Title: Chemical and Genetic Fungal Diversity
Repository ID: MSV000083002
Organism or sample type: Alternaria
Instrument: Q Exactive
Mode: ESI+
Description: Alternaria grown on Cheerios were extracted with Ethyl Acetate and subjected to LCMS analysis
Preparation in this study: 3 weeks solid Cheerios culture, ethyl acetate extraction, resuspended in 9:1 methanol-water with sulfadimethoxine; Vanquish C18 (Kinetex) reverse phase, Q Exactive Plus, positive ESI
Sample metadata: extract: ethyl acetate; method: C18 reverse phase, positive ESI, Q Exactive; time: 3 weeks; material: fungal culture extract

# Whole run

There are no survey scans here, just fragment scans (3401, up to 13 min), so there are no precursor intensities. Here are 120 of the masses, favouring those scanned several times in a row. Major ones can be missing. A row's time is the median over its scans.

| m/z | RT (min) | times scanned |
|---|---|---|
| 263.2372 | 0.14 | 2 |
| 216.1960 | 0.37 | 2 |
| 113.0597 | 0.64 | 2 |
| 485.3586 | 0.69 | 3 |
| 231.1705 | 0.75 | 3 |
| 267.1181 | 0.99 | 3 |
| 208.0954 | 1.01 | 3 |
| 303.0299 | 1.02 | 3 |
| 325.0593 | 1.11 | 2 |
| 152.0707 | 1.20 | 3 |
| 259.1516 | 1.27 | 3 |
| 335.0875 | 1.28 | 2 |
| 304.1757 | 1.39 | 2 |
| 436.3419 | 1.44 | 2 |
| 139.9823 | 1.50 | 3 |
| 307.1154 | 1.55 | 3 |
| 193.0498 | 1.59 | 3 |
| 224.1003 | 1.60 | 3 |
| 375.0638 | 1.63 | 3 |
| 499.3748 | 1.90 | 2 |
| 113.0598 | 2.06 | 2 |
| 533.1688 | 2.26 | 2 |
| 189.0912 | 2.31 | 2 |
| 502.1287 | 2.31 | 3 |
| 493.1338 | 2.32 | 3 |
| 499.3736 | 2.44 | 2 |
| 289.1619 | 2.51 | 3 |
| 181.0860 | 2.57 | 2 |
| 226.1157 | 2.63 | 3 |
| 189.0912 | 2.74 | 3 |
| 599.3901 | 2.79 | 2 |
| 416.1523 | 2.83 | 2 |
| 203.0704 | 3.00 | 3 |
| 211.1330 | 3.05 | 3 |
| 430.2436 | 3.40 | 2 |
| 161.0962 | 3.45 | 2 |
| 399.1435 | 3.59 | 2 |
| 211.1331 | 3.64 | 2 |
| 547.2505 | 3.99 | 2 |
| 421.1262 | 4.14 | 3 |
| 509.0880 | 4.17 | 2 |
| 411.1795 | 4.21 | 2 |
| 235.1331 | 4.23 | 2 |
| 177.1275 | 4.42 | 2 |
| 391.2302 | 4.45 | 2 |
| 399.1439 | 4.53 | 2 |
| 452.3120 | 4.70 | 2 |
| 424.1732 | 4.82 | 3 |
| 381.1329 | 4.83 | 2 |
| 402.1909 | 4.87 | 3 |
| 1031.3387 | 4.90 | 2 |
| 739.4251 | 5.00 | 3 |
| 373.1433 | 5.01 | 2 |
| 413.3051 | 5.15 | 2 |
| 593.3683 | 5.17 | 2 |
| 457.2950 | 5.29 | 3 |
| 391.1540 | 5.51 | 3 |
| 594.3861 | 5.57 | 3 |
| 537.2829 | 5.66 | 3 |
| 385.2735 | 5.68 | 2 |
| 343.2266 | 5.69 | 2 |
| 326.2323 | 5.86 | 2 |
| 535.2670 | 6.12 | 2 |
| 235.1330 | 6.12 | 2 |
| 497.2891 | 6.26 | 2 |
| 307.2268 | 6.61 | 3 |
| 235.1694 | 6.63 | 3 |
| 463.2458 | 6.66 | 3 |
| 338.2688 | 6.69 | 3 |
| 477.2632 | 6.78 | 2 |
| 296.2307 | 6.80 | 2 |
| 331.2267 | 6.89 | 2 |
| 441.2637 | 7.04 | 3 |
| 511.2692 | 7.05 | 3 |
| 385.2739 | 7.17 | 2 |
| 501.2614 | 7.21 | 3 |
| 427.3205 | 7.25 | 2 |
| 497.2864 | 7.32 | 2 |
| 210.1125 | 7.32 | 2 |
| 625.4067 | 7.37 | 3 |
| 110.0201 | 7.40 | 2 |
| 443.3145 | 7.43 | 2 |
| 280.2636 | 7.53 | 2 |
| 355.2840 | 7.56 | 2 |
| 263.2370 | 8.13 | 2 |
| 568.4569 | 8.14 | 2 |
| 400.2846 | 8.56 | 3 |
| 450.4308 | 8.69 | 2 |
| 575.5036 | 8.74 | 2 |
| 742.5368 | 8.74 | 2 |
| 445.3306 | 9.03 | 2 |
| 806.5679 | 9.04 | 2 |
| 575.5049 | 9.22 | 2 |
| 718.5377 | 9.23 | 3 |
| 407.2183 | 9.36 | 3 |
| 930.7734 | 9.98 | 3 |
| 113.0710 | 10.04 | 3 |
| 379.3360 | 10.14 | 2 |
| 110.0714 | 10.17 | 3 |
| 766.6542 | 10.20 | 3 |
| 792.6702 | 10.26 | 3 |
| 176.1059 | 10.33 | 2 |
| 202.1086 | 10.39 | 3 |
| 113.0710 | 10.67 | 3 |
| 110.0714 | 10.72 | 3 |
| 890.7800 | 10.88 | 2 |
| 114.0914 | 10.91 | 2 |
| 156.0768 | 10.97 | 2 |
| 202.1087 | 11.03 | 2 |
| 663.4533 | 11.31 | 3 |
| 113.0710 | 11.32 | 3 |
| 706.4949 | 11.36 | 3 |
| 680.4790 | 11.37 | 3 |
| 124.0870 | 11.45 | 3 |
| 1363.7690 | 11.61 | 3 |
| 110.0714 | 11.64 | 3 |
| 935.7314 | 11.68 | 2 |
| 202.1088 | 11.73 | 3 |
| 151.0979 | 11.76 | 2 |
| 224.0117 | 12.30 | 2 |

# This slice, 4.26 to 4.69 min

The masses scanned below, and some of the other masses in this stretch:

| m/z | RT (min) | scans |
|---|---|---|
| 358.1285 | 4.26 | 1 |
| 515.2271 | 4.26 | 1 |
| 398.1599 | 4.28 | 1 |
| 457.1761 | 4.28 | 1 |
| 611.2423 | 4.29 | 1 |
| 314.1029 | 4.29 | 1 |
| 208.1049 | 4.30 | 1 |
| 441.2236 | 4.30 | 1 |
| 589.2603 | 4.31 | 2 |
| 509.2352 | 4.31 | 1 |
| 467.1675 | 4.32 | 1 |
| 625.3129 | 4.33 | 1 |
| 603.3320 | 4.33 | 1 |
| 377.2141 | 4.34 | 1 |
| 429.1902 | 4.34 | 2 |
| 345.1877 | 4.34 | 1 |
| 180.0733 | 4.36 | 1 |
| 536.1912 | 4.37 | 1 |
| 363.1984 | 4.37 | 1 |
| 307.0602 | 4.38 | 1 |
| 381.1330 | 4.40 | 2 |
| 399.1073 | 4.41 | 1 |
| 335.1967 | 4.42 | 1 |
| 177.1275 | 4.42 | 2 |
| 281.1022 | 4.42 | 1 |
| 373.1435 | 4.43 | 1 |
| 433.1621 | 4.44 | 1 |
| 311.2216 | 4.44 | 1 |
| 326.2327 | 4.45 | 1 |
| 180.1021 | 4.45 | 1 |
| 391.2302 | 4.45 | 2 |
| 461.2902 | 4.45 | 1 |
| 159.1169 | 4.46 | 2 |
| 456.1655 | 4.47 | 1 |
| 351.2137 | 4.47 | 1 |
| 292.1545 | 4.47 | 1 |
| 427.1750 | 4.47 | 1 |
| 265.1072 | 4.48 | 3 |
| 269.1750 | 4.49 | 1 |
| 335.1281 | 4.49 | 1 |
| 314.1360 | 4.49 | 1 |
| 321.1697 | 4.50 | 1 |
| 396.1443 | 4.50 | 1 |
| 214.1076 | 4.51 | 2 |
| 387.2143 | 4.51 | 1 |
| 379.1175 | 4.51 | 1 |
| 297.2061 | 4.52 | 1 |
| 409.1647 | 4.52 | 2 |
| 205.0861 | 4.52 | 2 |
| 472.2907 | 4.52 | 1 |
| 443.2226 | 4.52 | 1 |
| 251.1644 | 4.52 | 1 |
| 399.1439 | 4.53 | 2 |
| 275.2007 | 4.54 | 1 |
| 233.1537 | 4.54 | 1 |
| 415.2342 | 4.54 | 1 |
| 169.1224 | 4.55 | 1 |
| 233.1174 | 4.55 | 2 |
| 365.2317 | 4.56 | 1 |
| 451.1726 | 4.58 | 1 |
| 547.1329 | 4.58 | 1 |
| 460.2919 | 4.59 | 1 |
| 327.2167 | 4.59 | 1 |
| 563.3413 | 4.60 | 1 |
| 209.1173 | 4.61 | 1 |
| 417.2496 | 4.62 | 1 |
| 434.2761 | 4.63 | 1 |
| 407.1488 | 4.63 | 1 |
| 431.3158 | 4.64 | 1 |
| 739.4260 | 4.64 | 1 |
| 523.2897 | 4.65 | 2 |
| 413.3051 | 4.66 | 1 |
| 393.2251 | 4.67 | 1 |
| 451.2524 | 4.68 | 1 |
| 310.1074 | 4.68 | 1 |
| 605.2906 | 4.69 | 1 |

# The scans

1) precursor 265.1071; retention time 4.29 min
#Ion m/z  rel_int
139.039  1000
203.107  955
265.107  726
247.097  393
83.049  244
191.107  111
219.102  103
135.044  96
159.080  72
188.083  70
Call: Ion formula C14H17O5+; adduct and structure open.
Annotated peaks:
  83.049 C5H7O+
  135.044 C8H7O2+
  139.039 C7H7O3+
  159.080 C11H11O+
  191.107 C12H15O2+
  203.107 C13H15O2+
  219.102 C13H15O3+
  247.097 C14H15O4+
  265.107 C14H17O5+ precursor

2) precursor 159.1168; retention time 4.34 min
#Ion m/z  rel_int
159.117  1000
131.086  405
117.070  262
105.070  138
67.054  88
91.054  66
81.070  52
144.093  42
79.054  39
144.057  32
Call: Ion formula C12H15+; adduct and structure open. May be an in-source fragment.
Annotated peaks:
  67.054 C5H7+
  79.054 C6H7+
  81.070 C6H9+
  91.054 C7H7+
  105.070 C8H9+
  117.070 C9H9+
  131.086 C10H11+
  144.093 C11H12+•
  159.117 C12H15+ precursor

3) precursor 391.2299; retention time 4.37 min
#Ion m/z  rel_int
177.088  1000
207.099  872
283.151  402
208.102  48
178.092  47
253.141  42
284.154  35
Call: [M+H]+ of Hexa(methoxymethyl)melamine (C15H30N6O6); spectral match. COCN(COC)c1nc(N(COC)COC)nc(N(COC)COC)n1.
Annotated peaks:
  177.088 C7H9N6+
  207.099 C8H11N6O+

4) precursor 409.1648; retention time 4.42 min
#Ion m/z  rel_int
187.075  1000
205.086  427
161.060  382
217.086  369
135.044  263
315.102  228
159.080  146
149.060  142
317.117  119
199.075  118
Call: Tentative composition C24H25O6+.
Annotated peaks:
  135.044 C8H7O2+
  149.060 C9H9O2+
  159.080 C11H11O+
  161.060 C10H9O2+
  187.075 C12H11O2+
  199.075 C13H11O2+
  205.086 C12H13O3+
  217.086 C13H13O3+
  315.102 C21H15O3+
  317.117 C21H17O3+

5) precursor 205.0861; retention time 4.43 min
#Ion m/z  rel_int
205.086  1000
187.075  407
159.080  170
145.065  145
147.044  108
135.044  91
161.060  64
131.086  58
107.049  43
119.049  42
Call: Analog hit: 8-hydroxy-3-(4-oxopentyl)-3,4-dihydroisochromen-1-one | CC(=O)CCCC1Cc2cccc(O)c2C(=O)O1 | [M+H-H2O]+ | delta -26.0157 | -C2H2. Ion formula C12H13O3+. The scaffold is a hypothesis.
Annotated peaks:
  107.049 C7H7O+
  119.049 C8H7O+
  131.086 C10H11+
  135.044 C8H7O2+
  145.065 C10H9O+
  147.044 C9H7O2+
  159.080 C11H11O+
  161.060 C10H9O2+
  187.075 C12H11O2+
  205.086 C12H13O3+ precursor

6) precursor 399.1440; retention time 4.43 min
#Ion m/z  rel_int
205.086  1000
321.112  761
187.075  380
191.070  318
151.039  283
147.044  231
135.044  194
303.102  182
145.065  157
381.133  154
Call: Ion C22H23O7+, likely [M+H]+ of C22H22O7; structure open.
Annotated peaks:
  135.044 C8H7O2+
  145.065 C10H9O+
  147.044 C9H7O2+
  151.039 C8H7O3+
  187.075 C12H11O2+
  191.070 C11H11O3+
  205.086 C12H13O3+
  303.102 C20H15O3+
  321.112 C20H17O4+
  381.133 C22H21O6+

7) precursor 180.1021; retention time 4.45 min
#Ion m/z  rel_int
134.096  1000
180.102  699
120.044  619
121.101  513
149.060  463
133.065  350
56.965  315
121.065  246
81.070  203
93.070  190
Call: Ion formula C10H14NO2+; adduct and structure open. May be an in-source fragment.
Annotated peaks:
  81.070 C6H9+
  93.070 C7H9+
  120.044 C7H6NO+
  121.065 C8H9O+
  121.101 C9H13+
  133.065 C9H9O+
  134.096 C9H12N+
  149.060 C9H9O2+
  180.102 C10H14NO2+ precursor

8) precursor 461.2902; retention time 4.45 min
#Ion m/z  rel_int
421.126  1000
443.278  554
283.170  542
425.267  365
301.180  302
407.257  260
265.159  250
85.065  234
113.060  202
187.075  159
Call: Ion formula C27H41O6+; adduct and structure open.
Annotated peaks:
  85.065 C5H9O+
  113.060 C6H9O2+
  187.075 C12H11O2+
  283.170 C19H23O2+
  301.180 C19H25O3+
  407.257 C27H35O3+
  443.278 C27H39O5+

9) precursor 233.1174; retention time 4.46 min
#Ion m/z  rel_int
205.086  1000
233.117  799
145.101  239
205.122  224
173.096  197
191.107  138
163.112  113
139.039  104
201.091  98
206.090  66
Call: Ion formula C14H17O3+; adduct and structure open.
Annotated peaks:
  139.039 C7H7O3+
  145.101 C11H13+
  163.112 C11H15O+
  173.096 C12H13O+
  191.107 C12H15O2+
  201.091 C13H13O2+
  205.086 C12H13O3+
  205.122 C13H17O2+
  233.117 C14H17O3+ precursor

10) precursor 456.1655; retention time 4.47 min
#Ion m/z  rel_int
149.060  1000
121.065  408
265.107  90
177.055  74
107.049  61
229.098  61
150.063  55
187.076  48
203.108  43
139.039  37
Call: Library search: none. No formula scored well. Small ions: 121.065 C8H9O+, 107.049 C7H7O+.

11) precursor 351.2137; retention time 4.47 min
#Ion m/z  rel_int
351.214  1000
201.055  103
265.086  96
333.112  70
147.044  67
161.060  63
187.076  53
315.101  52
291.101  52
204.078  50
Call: Tentative composition C18H32NaO5+. A better scan would help confirm this.

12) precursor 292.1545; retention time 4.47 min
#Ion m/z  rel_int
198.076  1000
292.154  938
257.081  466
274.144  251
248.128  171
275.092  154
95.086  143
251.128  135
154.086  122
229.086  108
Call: Ion C16H22NO4+, likely [M+H]+ of C16H21NO4; structure open.
Annotated peaks:
  95.086 C7H11+
  154.086 C8H12NO2+
  198.076 C9H12NO4+
  229.086 C14H13O3+
  248.128 C14H18NO3+
  251.128 C14H19O4+
  274.144 C16H20NO3+
  292.154 C16H22NO4+ precursor

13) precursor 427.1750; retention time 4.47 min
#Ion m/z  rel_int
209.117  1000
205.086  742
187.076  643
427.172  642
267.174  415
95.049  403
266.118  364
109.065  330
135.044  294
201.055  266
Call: Tentative composition C24H27O7+.
Annotated peaks:
  95.049 C6H7O+
  109.065 C7H9O+
  135.044 C8H7O2+
  187.076 C12H11O2+
  201.055 C12H9O3+
  205.086 C12H13O3+
  209.117 C12H17O3+
  267.174 C19H23O+
  427.172 C24H27O7+ precursor

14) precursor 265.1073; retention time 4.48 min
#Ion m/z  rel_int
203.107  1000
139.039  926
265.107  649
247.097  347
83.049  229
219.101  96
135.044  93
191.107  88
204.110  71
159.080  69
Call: Ion formula C14H17O5+; adduct and structure open.
Annotated peaks:
  83.049 C5H7O+
  135.044 C8H7O2+
  139.039 C7H7O3+
  159.080 C11H11O+
  191.107 C12H15O2+
  203.107 C13H15O2+
  219.101 C13H15O3+
  247.097 C14H15O4+
  265.107 C14H17O5+ precursor

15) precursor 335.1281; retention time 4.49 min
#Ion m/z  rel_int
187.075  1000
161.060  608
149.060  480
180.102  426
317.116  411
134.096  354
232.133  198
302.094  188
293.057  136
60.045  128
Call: Tentative composition C21H19O4+.
Annotated peaks:
  149.060 C9H9O2+
  161.060 C10H9O2+
  187.075 C12H11O2+
  302.094 C20H14O3+•
  317.116 C21H17O3+

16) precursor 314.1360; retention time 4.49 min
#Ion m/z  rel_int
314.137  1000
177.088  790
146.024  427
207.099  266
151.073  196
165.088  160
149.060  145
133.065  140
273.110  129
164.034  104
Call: Elutes with scan 12, and the two masses fit one molecule, C16H21NO4, as [M+H]+ there and [M+Na]+ here. Without that clue: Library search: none. No formula scored well.

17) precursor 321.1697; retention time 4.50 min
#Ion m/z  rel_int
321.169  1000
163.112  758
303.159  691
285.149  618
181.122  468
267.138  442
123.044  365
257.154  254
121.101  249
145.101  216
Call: Ion C18H25O5+, likely [M+H]+ of C18H24O5; structure open.
Annotated peaks:
  121.101 C9H13+
  123.044 C7H7O2+
  145.101 C11H13+
  163.112 C11H15O+
  181.122 C11H17O2+
  257.154 C17H21O2+
  267.138 C18H19O2+
  285.149 C18H21O3+
  303.159 C18H23O4+
  321.169 C18H25O5+ precursor
Structure candidates for C18H24O5 [M+H]+, most likely first:
  CC12CCC3C(CCC4(O)C(O)C(=O)C=CC34O)C1CCC2=O (4%)
  Tricycloalternarene L, CC(CCC(=O)O)C1=CCC2(C)OC3=C(CC12)C(=O)CCC3O (3%)
  Tricycloalternarene a, CC(CCC(=O)O)C1=CCC2(C)OC3=C(CC12)C(=O)C(O)CC3 (3%)
  none of these (90%)

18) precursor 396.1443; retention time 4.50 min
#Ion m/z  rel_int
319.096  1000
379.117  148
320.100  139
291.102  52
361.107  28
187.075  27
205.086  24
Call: Ion C22H22NO6+, likely [M+NH4]+ of C22H18O6; structure open.
Annotated peaks:
  291.102 C19H15O3+
  319.096 C20H15O4+
  379.117 C22H19O6+

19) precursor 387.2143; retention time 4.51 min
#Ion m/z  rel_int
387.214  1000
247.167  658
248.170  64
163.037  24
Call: Ion C21H32NaO5+, likely [M+Na]+ of C21H32O5; structure open.
Annotated peaks:
  247.167 C14H24NaO2+
  387.214 C21H32NaO5+ precursor
Structure candidates for C21H32O5 [M+Na]+, most likely first:
  Talarolutin B, CC1CC(=O)C2=C(O1)OC1(C)CCC3C(C)(C)C(O)CC(O)C3(C)C1C2 (22%)
  Tricycloalternarene 6a, CC(CCC(O)C(C)(C)O)C1=CCC2(C)OC3=C(CC12)C(=O)CCC3O (11%)
  Tricycloalternarene E, CC(CO)CCCC(C)C1=CCC2(C)OC3=C(CC12O)C(=O)C(O)CC3 (11%)
  Tricycloalternarene 6b, CC(CCC(O)C(C)(C)O)C1=CCC2(C)OC3=C(CC12)C(=O)C(O)CC3 (8%)
  none of these (48%)

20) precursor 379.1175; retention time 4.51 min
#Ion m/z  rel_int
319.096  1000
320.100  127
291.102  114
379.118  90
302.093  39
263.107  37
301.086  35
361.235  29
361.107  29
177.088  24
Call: Elutes with scan 18, and together they fit one molecule, C22H18O6, as [M+NH4]+ there and [M+H]+ here. That would make the ion C22H19O6+.
Annotated peaks:
  291.102 C19H15O3+
  319.096 C20H15O4+
  379.118 C22H19O6+ precursor

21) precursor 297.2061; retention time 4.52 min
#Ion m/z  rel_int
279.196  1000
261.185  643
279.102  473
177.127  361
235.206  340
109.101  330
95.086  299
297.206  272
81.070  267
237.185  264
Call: Tentative composition C17H29O4+.
Annotated peaks:
  81.070 C6H9+
  95.086 C7H11+
  109.101 C8H13+
  177.127 C12H17O+
  235.206 C16H27O+
  237.185 C15H25O2+
  261.185 C17H25O2+
  279.196 C17H27O3+
  297.206 C17H29O4+ precursor

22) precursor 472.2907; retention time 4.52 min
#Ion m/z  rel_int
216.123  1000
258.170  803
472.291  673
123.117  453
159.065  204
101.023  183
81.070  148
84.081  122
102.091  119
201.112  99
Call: Tentative composition C24H42NO8+. A better scan would help confirm this.
Annotated peaks:
  81.070 C6H9+
  84.081 C5H10N+
  101.023 C4H5O3+
  102.091 C5H12NO+
  123.117 C9H15+
  159.065 C7H11O4+
  201.112 C10H17O4+
  216.123 C10H18NO4+
  258.170 C13H24NO4+
  472.291 C24H42NO8+ precursor

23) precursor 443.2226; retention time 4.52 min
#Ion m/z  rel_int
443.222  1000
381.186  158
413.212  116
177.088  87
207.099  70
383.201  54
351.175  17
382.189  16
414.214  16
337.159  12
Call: Tentatively COCOCN(COC)c1nc(N(COC)COC)nc(N(COC)COC)n1 or a related isomer (C16H32N6O7, [M+Na]+). Class: Organonitrogen compounds.
Annotated peaks:
  337.159 C12H22N6NaO4+
  351.175 C13H24N6NaO4+
  381.186 C14H26N6NaO5+
  383.201 C14H28N6NaO5+
  413.212 C15H30N6NaO6+
  443.222 C16H32N6NaO7+ precursor
Structure candidates for C16H32N6O7 [M+Na]+, most likely first:
  COCOCN(COC)c1nc(N(COC)COC)nc(N(COC)COC)n1 (27%)
  COCN(COC)c1nc(N(COC)COC)nc(N(COC)COCCO)n1 (in silico) (12%)
  none of these (61%)

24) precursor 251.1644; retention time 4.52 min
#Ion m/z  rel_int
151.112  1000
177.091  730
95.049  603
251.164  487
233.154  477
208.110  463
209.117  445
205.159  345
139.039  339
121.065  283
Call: Ion formula C15H23O3+; adduct and structure open.
Annotated peaks:
  95.049 C6H7O+
  121.065 C8H9O+
  139.039 C7H7O3+
  151.112 C10H15O+
  177.091 C11H13O2+
  205.159 C14H21O+
  208.110 C12H16O3+•
  209.117 C12H17O3+
  233.154 C15H21O2+
  251.164 C15H23O3+ precursor

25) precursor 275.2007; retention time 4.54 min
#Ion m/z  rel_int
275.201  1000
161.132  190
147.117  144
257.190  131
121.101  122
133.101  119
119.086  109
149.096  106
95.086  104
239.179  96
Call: Ion formula C18H27O2+; adduct and structure open.
Annotated peaks:
  95.086 C7H11+
  119.086 C9H11+
  121.101 C9H13+
  133.101 C10H13+
  147.117 C11H15+
  149.096 C10H13O+
  161.132 C12H17+
  239.179 C18H23+
  257.190 C18H25O+
  275.201 C18H27O2+ precursor

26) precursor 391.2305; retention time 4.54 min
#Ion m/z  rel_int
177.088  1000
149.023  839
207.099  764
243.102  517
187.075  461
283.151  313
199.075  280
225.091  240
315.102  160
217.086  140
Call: Likely Hexa(methoxymethyl)melamine, COCN(COC)c1nc(N(COC)COC)nc(N(COC)COC)n1 (C15H30N6O6, [M+H]+).
Annotated peaks:
  149.023 C8H5O3+
  177.088 C7H9N6+
  207.099 C8H11N6O+
Structure candidates for C15H30N6O6 [M+H]+, most likely first:
  Hexa(methoxymethyl)melamine, COCN(COC)c1nc(N(COC)COC)nc(N(COC)COC)n1 (82%)
  none of these (18%)

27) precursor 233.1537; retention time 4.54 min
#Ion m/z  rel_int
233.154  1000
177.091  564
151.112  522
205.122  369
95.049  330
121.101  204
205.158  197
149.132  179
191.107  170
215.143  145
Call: Ion formula C15H21O2+; adduct and structure open.
Annotated peaks:
  95.049 C6H7O+
  121.101 C9H13+
  149.132 C11H17+
  151.112 C10H15O+
  177.091 C11H13O2+
  191.107 C12H15O2+
  205.122 C13H17O2+
  205.158 C14H21O+
  215.143 C15H19O+
  233.154 C15H21O2+ precursor

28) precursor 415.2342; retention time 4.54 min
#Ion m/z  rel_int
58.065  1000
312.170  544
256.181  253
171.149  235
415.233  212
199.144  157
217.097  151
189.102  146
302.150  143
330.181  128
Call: Tentoxin, C22H30N4O4, [M+H]+, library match (level 2). SMILES O=C1NC(CC(C)C)C(=O)N(C)C(=Cc2ccccc2)C(=O)NCC(=O)N(C)C1C A positional isomer or stereoisomer could give the same spectrum.
Annotated peaks:
  58.065 C3H8N+
  171.149 C9H19N2O+
  189.102 C11H13N2O+
  199.144 C10H19N2O2+
  217.097 C12H13N2O2+
  256.181 C16H22N3+
  302.150 C16H20N3O3+
  312.170 C18H22N3O2+
  330.181 C18H24N3O3+
  415.233 C22H31N4O4+ precursor

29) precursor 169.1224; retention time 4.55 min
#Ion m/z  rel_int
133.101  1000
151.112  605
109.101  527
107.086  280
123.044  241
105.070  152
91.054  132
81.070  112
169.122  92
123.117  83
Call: Ion formula C10H17O2+; adduct and structure open.
Annotated peaks:
  81.070 C6H9+
  91.054 C7H7+
  105.070 C8H9+
  107.086 C8H11+
  109.101 C8H13+
  123.117 C9H15+
  133.101 C10H13+
  151.112 C10H15O+
  169.122 C10H17O2+ precursor

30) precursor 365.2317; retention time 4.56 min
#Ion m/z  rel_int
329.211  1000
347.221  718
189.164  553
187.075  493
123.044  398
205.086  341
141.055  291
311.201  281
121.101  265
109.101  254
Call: Comes out with scan 19, and together they fit one molecule, C21H32O5, as [M+Na]+ there and [M+H]+ here. The ion is then C21H33O5+.
Annotated peaks:
  109.101 C8H13+
  121.101 C9H13+
  123.044 C7H7O2+
  141.055 C7H9O3+
  187.075 C12H11O2+
  189.164 C14H21+
  205.086 C12H13O3+
  311.201 C21H27O2+
  329.211 C21H29O3+
  347.221 C21H31O4+

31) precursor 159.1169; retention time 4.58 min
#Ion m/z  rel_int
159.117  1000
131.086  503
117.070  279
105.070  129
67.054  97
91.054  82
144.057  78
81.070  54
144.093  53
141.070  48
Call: Ion formula C12H15+; adduct and structure open.
Annotated peaks:
  67.054 C5H7+
  81.070 C6H9+
  91.054 C7H7+
  105.070 C8H9+
  117.070 C9H9+
  131.086 C10H11+
  144.093 C11H12+•
  159.117 C12H15+ precursor

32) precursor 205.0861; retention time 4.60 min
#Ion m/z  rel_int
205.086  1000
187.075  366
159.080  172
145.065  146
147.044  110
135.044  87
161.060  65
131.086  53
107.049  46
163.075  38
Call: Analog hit: 8-hydroxy-3-(4-oxopentyl)-3,4-dihydroisochromen-1-one | CC(=O)CCCC1Cc2cccc(O)c2C(=O)O1 | [M+H-H2O]+ | delta -26.0157 | -C2H2. Ion formula C12H13O3+. The link is tentative.
Annotated peaks:
  107.049 C7H7O+
  131.086 C10H11+
  135.044 C8H7O2+
  145.065 C10H9O+
  147.044 C9H7O2+
  159.080 C11H11O+
  161.060 C10H9O2+
  163.075 C10H11O2+
  187.075 C12H11O2+
  205.086 C12H13O3+ precursor

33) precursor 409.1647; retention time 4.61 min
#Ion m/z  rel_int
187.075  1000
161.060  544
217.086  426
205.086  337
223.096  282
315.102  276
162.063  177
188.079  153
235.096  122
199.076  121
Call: Tentative composition C24H25O6+.
Annotated peaks:
  161.060 C10H9O2+
  187.075 C12H11O2+
  199.076 C13H11O2+
  205.086 C12H13O3+
  217.086 C13H13O3+
  223.096 C12H15O4+
  235.096 C13H15O4+
  315.102 C21H15O3+

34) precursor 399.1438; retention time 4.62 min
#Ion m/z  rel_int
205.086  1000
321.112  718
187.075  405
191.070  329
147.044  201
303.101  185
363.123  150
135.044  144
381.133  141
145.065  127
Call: Ion C22H23O7+, likely [M+H]+ of C22H22O7; structure open.
Annotated peaks:
  135.044 C8H7O2+
  145.065 C10H9O+
  147.044 C9H7O2+
  187.075 C12H11O2+
  191.070 C11H11O3+
  205.086 C12H13O3+
  303.101 C20H15O3+
  321.112 C20H17O4+
  363.123 C22H19O5+
  381.133 C22H21O6+

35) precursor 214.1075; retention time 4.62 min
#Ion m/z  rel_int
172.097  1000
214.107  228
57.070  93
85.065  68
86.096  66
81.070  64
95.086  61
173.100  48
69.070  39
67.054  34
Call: Ion formula C10H16NO4+; adduct and structure open.
Annotated peaks:
  57.070 C4H9+
  81.070 C6H9+
  85.065 C5H9O+
  86.096 C5H12N+
  95.086 C7H11+
  172.097 C8H14NO3+
  214.107 C10H16NO4+ precursor

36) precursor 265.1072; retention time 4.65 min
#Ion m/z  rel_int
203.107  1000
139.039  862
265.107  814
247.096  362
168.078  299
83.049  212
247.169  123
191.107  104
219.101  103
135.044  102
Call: Ion C14H17O5+, likely [M+H]+ of C14H16O5; structure open.
Annotated peaks:
  83.049 C5H7O+
  135.044 C8H7O2+
  139.039 C7H7O3+
  168.078 C9H12O3+•
  191.107 C12H15O2+
  203.107 C13H15O2+
  219.101 C13H15O3+
  247.096 C14H15O4+
  265.107 C14H17O5+ precursor
Structure candidates for C14H16O5 [M+H]+, most likely first:
  Infectopyrone, COc1cc(C(C)=CC(C)=CC(=O)O)oc(=O)c1C (24%)
  COc1cc(C(C)C2OC(=O)C=C2C)oc(=O)c1C (9%)
  none of these (67%)

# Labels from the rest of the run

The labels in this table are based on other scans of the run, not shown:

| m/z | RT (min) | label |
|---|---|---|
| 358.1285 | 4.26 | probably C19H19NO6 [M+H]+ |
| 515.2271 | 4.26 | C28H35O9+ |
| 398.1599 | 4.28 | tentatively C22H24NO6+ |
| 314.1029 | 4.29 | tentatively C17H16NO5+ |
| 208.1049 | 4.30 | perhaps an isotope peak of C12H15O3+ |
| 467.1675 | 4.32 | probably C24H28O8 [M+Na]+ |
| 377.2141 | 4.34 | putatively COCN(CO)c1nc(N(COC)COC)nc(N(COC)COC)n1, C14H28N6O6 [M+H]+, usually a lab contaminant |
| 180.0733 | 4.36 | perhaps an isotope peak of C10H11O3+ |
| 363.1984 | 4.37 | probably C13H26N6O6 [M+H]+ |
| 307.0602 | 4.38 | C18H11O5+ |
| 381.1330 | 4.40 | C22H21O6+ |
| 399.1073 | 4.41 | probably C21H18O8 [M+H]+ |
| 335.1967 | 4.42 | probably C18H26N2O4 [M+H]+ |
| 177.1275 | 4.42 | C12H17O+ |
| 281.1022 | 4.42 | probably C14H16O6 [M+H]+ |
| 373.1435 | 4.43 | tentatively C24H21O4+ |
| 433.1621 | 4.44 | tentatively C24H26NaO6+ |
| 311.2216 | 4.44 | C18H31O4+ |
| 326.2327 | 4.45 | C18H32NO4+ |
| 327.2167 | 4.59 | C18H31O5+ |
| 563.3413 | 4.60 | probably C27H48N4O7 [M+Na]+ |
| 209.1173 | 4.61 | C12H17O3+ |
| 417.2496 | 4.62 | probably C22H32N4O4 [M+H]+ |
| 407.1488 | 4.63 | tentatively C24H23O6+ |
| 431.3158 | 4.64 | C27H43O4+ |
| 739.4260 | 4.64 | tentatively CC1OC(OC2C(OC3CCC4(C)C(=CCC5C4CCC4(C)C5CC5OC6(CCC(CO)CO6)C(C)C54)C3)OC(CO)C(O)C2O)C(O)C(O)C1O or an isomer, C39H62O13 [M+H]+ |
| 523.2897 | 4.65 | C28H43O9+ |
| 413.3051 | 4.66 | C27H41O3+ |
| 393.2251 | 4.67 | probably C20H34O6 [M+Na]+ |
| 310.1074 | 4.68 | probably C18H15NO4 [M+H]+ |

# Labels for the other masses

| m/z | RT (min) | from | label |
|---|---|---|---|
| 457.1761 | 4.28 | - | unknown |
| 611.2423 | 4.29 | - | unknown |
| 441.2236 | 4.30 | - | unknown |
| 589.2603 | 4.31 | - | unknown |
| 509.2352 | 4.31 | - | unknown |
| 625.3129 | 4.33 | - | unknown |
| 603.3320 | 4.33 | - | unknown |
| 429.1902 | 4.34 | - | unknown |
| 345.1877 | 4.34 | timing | probably [M+H-H2O]+ of the molecule that gives 363.1984 (C13H26N6O6) |
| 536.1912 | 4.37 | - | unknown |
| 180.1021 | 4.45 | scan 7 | C10H14NO2+ |
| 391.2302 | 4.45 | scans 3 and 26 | putatively Hexa(methoxymethyl)melamine, C15H30N6O6 [M+H]+, usually a lab contaminant |
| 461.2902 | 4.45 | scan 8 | C27H41O6+ |
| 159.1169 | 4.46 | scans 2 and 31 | C12H15+ |
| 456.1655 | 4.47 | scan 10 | unknown |
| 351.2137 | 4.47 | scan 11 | tentatively C18H32NaO5+ |
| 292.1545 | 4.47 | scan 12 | probably C16H21NO4 [M+H]+ |
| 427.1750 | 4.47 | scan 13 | tentatively C24H27O7+ |
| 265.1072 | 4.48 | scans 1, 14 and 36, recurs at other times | probably C14H16O5 [M+H]+ (perhaps background, or a peak's tail) |
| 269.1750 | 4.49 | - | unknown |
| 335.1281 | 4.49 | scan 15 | tentatively C21H19O4+ |
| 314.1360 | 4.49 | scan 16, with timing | probably [M+Na]+ of the molecule that gives 292.1545 (C16H21NO4) |
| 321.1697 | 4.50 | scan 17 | probably C18H24O5 [M+H]+ |
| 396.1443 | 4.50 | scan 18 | probably C22H18O6 [M+NH4]+ |
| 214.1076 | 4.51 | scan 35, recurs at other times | C10H16NO4+ (perhaps background, or a peak's tail) |
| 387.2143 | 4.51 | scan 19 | probably C21H32O5 [M+Na]+ |
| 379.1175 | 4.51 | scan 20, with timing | probably [M+H]+ of the molecule that gives 396.1443 (C22H18O6) |
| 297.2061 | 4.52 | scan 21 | tentatively C17H29O4+ |
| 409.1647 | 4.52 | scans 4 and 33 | tentatively C24H25O6+ |
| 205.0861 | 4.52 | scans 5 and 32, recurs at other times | C12H13O3+ (perhaps background, or a peak's tail) |
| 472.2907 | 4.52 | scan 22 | tentatively C24H42NO8+ |
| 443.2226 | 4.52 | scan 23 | tentatively COCOCN(COC)c1nc(N(COC)COC)nc(N(COC)COC)n1 or an isomer, C16H32N6O7 [M+Na]+, usually a lab contaminant |
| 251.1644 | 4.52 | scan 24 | C15H23O3+ |
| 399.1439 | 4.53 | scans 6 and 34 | probably C22H22O7 [M+H]+ |
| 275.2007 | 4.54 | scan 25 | C18H27O2+ |
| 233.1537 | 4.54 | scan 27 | C15H21O2+ |
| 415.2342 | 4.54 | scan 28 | putatively Tentoxin or an isomer, C22H30N4O4 [M+H]+ |
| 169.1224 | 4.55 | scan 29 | C10H17O2+ |
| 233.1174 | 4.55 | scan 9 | C14H17O3+ |
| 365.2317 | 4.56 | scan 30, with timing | probably [M+H]+ of the molecule that gives 387.2143 (C21H32O5) |
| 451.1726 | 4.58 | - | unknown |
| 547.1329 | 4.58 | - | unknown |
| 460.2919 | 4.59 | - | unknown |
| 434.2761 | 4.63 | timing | probably [M+NH4]+ of the molecule that gives 417.2496 (C22H32N4O4) |
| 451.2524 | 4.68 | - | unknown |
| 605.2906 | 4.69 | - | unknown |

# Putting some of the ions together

- At 4.37 min, 2 masses probably come from one molecule, C13H26N6O6: 363.1984 [M+H]+ and 345.1877 [M+H-H2O]+.
- At 4.47 min, 2 masses probably come from one molecule, C16H21NO4: 292.1545 [M+H]+ and 314.1360 [M+Na]+.
- At 4.50 min, 2 masses probably come from one molecule, C22H18O6: 396.1443 [M+NH4]+ and 379.1175 [M+H]+.
- At 4.51 min, 2 masses probably come from one molecule, C21H32O5: 387.2143 [M+Na]+ and 365.2317 [M+H]+.
- At 4.62 min, 2 masses probably come from one molecule, C22H32N4O4: 417.2496 [M+H]+ and 434.2761 [M+NH4]+.